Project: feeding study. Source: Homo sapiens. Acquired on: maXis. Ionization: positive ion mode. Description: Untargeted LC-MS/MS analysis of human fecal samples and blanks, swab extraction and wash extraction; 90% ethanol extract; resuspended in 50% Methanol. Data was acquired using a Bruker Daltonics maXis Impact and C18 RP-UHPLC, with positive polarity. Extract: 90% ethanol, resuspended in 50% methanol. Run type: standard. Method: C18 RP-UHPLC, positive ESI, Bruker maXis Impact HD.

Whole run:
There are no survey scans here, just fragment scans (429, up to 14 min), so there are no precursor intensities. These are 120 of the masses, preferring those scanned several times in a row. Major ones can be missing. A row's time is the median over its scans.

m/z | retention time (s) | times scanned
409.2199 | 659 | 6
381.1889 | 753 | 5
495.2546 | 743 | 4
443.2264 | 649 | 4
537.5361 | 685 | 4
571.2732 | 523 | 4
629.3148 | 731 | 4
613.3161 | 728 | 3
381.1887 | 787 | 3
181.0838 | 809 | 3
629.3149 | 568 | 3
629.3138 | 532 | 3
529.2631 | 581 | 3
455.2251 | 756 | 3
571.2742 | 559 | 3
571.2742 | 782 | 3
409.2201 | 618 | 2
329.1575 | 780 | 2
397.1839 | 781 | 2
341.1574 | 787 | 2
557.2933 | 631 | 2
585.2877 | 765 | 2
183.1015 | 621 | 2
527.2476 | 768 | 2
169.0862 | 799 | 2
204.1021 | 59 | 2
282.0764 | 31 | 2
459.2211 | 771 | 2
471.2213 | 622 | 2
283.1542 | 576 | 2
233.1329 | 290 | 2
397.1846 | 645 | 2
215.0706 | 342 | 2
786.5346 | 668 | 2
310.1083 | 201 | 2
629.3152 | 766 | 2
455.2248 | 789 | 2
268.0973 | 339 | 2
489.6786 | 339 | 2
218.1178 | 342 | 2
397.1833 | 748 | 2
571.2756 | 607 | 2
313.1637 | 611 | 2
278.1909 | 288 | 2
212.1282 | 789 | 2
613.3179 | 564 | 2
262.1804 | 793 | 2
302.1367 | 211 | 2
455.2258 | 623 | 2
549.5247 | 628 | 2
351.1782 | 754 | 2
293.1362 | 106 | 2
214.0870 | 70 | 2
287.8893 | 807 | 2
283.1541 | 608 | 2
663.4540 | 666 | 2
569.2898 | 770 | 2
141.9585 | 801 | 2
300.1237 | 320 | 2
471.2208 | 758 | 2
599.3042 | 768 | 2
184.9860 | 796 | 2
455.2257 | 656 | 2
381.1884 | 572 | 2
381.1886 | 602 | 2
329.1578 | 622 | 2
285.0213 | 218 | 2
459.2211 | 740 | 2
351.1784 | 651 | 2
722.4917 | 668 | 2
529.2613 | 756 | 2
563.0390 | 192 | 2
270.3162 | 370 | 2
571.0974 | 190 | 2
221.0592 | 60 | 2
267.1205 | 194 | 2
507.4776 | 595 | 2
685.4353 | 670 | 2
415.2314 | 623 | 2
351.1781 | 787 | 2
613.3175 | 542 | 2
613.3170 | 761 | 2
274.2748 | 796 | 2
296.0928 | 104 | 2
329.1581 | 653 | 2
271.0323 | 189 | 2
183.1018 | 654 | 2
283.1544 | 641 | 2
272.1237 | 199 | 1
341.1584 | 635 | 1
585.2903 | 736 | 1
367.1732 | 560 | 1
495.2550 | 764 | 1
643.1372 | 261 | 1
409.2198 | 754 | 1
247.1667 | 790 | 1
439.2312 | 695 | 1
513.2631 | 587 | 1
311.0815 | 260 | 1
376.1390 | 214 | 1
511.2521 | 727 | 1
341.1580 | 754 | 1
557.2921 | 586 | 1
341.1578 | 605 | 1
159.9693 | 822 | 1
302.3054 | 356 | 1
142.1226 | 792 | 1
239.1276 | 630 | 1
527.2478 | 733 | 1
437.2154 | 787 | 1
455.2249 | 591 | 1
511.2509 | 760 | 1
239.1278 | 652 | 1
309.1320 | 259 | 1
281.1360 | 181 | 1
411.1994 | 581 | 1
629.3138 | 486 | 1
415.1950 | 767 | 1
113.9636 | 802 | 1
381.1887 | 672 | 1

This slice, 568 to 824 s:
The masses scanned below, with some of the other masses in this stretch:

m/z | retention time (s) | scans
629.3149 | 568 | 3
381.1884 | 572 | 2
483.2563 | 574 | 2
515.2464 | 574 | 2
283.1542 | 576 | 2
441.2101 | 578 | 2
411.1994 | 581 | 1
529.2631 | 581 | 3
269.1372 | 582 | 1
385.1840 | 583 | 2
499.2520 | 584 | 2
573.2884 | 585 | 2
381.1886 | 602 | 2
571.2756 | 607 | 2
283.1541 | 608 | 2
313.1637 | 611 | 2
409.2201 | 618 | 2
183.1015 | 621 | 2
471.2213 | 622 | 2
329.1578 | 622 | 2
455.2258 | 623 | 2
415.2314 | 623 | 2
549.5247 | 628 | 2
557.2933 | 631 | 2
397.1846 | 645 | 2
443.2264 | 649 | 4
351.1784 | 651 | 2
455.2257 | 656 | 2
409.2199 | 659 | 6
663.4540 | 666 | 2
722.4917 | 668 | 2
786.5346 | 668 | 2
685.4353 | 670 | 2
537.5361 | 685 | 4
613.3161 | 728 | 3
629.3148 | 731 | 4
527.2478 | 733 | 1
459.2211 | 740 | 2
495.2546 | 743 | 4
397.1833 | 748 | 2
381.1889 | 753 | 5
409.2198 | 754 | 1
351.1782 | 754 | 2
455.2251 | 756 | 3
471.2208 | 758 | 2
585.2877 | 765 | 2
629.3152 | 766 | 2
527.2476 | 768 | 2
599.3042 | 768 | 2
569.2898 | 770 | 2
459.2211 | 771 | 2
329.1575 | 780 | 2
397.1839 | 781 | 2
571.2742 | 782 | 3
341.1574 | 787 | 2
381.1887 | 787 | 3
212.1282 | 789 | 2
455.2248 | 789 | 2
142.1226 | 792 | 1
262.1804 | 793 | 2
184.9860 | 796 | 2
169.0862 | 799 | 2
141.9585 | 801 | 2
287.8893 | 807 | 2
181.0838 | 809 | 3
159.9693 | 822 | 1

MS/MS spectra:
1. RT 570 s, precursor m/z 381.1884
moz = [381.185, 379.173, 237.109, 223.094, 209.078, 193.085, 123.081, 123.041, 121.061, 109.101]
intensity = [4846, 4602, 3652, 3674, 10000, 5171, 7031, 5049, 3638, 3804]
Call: C18H30NaO7+; most likely C18H30O7 as [M+Na]+. No structure assigned. A better scan would help confirm this. Confidence 0.90.
Peaks:
- 381.185 precursor
- 109.101 C8H13+

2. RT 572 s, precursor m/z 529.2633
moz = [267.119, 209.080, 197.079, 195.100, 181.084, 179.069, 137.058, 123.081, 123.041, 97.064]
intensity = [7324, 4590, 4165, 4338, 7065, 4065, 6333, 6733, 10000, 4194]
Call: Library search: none. Ranked ion formulas (unconfirmed): C24H42NaO11+, score 0.10.

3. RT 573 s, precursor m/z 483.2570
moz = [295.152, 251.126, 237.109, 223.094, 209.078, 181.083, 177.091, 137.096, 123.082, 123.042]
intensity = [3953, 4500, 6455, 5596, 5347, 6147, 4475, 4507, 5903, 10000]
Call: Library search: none. Ranked ion formulas (unconfirmed): C23H40NaO9+, score 0.11.

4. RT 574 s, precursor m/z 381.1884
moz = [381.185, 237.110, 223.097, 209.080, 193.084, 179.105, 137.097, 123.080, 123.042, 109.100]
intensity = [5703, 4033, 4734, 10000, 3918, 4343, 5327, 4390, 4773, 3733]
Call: C18H30NaO7+; most likely C18H30O7 as [M+Na]+. No structure assigned. A better scan would help confirm this. Confidence 0.86.

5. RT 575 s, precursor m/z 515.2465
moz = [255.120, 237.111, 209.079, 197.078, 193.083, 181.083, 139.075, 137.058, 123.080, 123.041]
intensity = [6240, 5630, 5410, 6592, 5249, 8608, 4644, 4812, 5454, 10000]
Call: Tentative composition C21H35N6O9+. This spectrum alone may not be enough to confirm it. Confidence 0.58.
Peaks:
- 139.075 C8H11O2+

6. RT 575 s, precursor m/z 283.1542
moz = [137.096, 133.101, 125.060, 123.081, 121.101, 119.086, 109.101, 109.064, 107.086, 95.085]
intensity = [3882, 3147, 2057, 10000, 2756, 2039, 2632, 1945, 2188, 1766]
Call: Likely artemisinin, CC1CCC2C(C)C(=O)OC3OC4(C)CCC1C32OO4 (C15H22O5, [M+H]+). Confidence 0.71.
Ranked candidates for C15H22O5 [M+H]+:
- artemisinin, CC1CCC2C(C)C(=O)OC3OC4(C)CCC1C32OO4: 71%
- CC1CCC2CC(=O)OC3(C)OC4(C)CCC1C23OO4: 5%
- CC1CCC23OOC(C)(O2)C2OC3(C1)C(C)C(=O)C2C: 4%
- CC1COC2OC3(C)CCC4C(C)C(=O)CC1C24OO3: 3%
- other: 17%
Peaks:
- 133.101 C10H13+
- 125.060 C7H9O2+
- 119.086 C9H11+
- 109.101 C8H13+
- 109.064 C7H9O+
- 107.086 C8H11+
- 95.085 C7H11+

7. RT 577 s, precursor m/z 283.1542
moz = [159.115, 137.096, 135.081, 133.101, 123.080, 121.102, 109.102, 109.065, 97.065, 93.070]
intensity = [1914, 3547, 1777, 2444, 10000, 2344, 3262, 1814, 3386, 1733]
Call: Likely artemisinin, CC1CCC2C(C)C(=O)OC3OC4(C)CCC1C32OO4 (C15H22O5, [M+H]+). Confidence 0.71.
Ranked candidates for C15H22O5 [M+H]+:
- artemisinin, CC1CCC2C(C)C(=O)OC3OC4(C)CCC1C32OO4: 71%
- CC1CCC2CC(=O)OC3(C)OC4(C)CCC1C23OO4: 5%
- CC1CCC23OOC(C)(O2)C2OC3(C1)C(C)C(=O)C2C: 4%
- CC1COC2OC3(C)CCC4C(C)C(=O)CC1C24OO3: 3%
- other: 17%
Peaks:
- 159.115 C12H15+
- 135.081 C9H11O+
- 133.101 C10H13+
- 109.102 C8H13+
- 109.065 C7H9O+
- 97.065 C6H9O+
- 93.070 C7H9+

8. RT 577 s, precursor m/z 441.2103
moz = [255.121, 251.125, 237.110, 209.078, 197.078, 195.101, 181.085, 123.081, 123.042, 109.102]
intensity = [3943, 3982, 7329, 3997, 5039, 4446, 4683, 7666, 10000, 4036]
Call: Tentative composition C20H34NaO9+. A better scan would help confirm this. Confidence 0.76.
Peaks:
- 251.125 C12H20NaO4+
- 109.102 C8H13+

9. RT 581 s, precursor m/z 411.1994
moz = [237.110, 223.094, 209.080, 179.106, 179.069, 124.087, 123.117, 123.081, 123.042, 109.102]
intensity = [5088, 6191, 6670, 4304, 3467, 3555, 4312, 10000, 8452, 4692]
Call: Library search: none. No formula scored well. Low-mass fragments fit 109.102 C8H13+.

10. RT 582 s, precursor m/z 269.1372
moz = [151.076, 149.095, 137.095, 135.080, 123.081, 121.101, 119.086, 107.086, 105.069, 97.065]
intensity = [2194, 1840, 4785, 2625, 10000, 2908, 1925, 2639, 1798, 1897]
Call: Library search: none. Ranked ion formulas (unconfirmed): C14H21O5+, score 0.59. Under C14H21O5+: peaks explained: 151.076 C9H11O2+, 149.095 C10H13O+, 135.080 C9H11O+, 119.086 C9H11+, 107.086 C8H11+, 105.069 C8H9+, 97.065 C6H9O+. Mass differences fit C6H10O5 to 107.086.

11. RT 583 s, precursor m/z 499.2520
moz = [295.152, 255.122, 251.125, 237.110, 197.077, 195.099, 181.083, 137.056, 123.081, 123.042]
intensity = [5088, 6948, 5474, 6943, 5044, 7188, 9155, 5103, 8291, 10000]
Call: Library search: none. Ranked ion formulas (unconfirmed): C23H40NaO10+, score 0.12.

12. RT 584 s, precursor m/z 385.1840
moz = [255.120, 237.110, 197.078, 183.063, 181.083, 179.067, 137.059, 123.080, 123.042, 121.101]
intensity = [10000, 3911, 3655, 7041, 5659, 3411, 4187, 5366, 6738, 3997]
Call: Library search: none. Ranked ion formulas (unconfirmed): C17H30NaO8+, score 0.14.

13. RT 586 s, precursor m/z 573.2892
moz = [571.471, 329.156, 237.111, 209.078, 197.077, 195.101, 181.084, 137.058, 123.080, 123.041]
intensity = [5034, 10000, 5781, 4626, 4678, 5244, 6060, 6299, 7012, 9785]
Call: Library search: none. Ranked ion formulas (unconfirmed): C26H46NaO12+, score 0.09.

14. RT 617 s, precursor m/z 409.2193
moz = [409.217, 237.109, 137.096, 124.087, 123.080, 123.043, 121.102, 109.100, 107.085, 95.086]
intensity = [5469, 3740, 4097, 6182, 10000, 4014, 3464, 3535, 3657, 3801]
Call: Tentative composition C20H34NaO7+. This spectrum alone may not be enough to confirm it. Confidence 0.67.
Peaks:
- 409.217 precursor
- 107.085 C8H11+
- 95.086 C7H11+

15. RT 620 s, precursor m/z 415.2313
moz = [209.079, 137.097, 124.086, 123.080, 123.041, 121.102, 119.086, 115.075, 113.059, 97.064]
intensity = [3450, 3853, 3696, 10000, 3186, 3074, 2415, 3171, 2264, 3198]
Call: C21H35O8+; most likely C21H34O8 as [M+H]+. No structure assigned. A better scan would help confirm this. Confidence 0.76.
Peaks:
- 119.086 C9H11+
- 115.075 C6H11O2+
- 113.059 C6H9O2+
- 97.064 C6H9O+

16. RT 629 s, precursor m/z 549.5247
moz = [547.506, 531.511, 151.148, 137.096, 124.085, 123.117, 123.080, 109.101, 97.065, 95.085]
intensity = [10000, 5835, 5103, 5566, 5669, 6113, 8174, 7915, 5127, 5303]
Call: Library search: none. Ranked ion formulas (unconfirmed): C36H69O3+, score 0.82. Under C36H69O3+: fragments: 531.511 C36H67O2+, 151.148 C11H19+, 123.117 C9H15+, 109.101 C8H13+, 97.065 C6H9O+, 95.085 C7H11+. Mass differences fit H2O to 531.511.

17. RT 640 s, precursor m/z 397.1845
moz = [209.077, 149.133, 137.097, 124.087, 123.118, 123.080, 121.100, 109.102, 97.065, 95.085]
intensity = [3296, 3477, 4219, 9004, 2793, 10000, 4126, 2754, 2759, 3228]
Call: Tentative composition C18H30NaO8+. This spectrum alone may not be enough to confirm it. Confidence 0.62.
Peaks:
- 149.133 C11H17+
- 123.118 C9H15+
- 109.102 C8H13+
- 97.065 C6H9O+
- 95.085 C7H11+

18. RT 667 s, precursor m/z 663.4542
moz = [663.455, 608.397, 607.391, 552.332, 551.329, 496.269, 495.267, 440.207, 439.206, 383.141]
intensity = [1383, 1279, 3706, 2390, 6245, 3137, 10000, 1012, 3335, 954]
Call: Tris(2,4-di-tert-butylphenyl)phosphate, C42H63O4P, [M+H]+, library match (level 2). SMILES CC(C)(C)c1ccc(OP(=O)(Oc2ccc(C(C)(C)C)cc2C(C)(C)C)Oc2ccc(C(C)(C)C)cc2C(C)(C)C)c(C(C)(C)C)c1. Belongs to Organic phosphoric acids and derivatives.
Peaks:
- 663.455 precursor
- 607.391 C38H56O4P+ (C4H8 lost)
- 551.329 C34H48O4P+
- 495.267 C30H40O4P+
- 439.206 C26H32O4P+
- 383.141 C22H24O4P+

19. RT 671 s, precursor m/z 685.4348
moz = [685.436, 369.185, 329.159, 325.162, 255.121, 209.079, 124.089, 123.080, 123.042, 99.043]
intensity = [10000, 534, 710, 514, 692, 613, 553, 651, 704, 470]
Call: Comes out with scan 18, and the two masses fit one molecule, C42H63O4P, as [M+H]+ there and [M+Na]+ here. That would make the ion C42H63NaO4P+.

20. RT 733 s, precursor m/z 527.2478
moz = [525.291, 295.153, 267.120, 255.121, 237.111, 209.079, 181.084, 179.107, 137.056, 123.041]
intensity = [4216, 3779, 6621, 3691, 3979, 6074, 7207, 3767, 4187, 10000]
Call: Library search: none. Ranked ion formulas (unconfirmed): C24H40NaO11+, score 0.08.

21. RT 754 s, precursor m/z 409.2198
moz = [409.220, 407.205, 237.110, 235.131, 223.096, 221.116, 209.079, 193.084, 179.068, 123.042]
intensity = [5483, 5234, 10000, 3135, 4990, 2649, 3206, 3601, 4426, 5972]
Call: Tentative composition C20H34NaO7+. This spectrum alone may not be enough to confirm it. Confidence 0.73.

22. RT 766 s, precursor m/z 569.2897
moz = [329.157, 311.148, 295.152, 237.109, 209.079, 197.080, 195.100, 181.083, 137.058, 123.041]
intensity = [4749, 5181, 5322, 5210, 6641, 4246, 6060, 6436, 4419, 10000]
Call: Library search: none. Ranked ion formulas (unconfirmed): C27H46NaO11+, score 0.09.

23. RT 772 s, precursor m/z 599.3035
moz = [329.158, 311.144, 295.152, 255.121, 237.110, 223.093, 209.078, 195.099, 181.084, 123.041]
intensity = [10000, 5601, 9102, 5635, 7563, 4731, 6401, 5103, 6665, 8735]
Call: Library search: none. Ranked ion formulas (unconfirmed): C28H48NaO12+, score 0.10.

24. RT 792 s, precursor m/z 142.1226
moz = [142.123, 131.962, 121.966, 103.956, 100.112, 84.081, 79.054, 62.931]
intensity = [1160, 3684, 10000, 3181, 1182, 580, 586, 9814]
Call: C8H16NO+; most likely C8H15NO as [M+H]+. No structure assigned. Much of the strong signal is not assigned to this ion.

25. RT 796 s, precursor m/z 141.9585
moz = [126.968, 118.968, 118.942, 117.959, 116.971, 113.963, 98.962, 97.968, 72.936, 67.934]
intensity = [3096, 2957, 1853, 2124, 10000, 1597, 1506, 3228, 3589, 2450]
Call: Reads as inorganic or metal-containing ion. Confidence 0.80.

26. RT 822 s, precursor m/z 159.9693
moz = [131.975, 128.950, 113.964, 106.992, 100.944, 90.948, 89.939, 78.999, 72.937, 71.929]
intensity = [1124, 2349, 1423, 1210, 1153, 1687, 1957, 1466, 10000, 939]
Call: Reads as inorganic or metal-containing ion. Confidence 0.80.

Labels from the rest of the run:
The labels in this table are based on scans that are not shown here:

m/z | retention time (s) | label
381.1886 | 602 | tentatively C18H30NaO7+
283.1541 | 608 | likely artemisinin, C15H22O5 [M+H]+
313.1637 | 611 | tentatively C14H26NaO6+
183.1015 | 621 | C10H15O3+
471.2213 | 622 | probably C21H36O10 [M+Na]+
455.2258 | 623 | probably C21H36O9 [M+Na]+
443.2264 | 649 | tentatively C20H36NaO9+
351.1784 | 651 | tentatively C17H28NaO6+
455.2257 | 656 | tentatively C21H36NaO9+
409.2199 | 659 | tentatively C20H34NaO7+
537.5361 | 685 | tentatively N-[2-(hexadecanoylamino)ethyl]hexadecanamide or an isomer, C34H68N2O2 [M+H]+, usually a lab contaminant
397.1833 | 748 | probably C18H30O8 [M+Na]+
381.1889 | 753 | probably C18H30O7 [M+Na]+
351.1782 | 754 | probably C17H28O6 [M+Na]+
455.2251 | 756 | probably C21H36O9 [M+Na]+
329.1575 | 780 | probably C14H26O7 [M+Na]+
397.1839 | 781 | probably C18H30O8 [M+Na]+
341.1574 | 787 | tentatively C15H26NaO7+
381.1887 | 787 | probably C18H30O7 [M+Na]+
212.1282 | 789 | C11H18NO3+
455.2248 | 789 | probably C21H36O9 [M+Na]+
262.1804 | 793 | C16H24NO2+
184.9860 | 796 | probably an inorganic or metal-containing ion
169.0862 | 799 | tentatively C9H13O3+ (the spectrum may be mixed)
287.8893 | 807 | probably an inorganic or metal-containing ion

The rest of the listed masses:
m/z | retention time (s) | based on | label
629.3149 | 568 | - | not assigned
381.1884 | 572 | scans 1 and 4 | probably C18H30O7 [M+Na]+
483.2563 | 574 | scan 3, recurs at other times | not assigned (perhaps background, or a peak's tail)
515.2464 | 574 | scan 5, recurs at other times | tentatively C21H35N6O9+ (perhaps background, or a peak's tail)
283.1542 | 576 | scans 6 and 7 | likely artemisinin, C15H22O5 [M+H]+
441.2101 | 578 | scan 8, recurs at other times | tentatively C20H34NaO9+ (perhaps background, or a peak's tail)
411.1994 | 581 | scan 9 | not assigned
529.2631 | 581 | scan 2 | not assigned
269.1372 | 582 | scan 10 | not assigned
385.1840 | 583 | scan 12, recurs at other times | not assigned (perhaps background, or a peak's tail)
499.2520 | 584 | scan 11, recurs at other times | not assigned (perhaps background, or a peak's tail)
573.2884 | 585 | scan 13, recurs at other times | not assigned (perhaps background, or a peak's tail)
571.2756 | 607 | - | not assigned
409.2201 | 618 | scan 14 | tentatively C20H34NaO7+
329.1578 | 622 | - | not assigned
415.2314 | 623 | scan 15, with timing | probably [M+H-H2O]+ of the molecule that gives 455.2258 (C21H36O9)
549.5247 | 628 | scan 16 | not assigned
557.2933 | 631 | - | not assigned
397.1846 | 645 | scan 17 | tentatively C18H30NaO8+
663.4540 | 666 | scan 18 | putatively Tris(2,4-di-tert-butylphenyl)phosphate, C42H63O4P [M+H]+, usually a lab contaminant
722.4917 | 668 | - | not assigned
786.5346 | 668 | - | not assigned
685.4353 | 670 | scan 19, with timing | probably [M+Na]+ of the molecule that gives 663.4540 (putatively Tris(2,4-di-tert-butylphenyl)phosphate), usually a lab contaminant
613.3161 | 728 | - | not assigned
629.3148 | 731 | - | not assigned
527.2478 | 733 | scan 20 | not assigned
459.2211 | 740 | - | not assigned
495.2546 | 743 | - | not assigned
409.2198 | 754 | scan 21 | tentatively C20H34NaO7+
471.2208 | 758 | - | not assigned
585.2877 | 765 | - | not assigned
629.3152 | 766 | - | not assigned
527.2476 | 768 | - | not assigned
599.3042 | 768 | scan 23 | not assigned
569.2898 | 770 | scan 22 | not assigned
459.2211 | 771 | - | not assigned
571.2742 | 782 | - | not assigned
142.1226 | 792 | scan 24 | probably C8H15NO [M+H]+ (the spectrum may be mixed)
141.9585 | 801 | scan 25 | probably an inorganic or metal-containing ion
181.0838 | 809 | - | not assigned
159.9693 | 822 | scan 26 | probably an inorganic or metal-containing ion

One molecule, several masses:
- At 623 s, 2 masses probably come from one molecule, C21H36O9: 455.2258 [M+Na]+ and 415.2314 [M+H-H2O]+.
- At 666 s, 2 masses probably come from one molecule, putatively Tris(2,4-di-tert-butylphenyl)phosphate (C42H63O4P), usually a lab contaminant: 663.4540 [M+H]+ and 685.4353 [M+Na]+.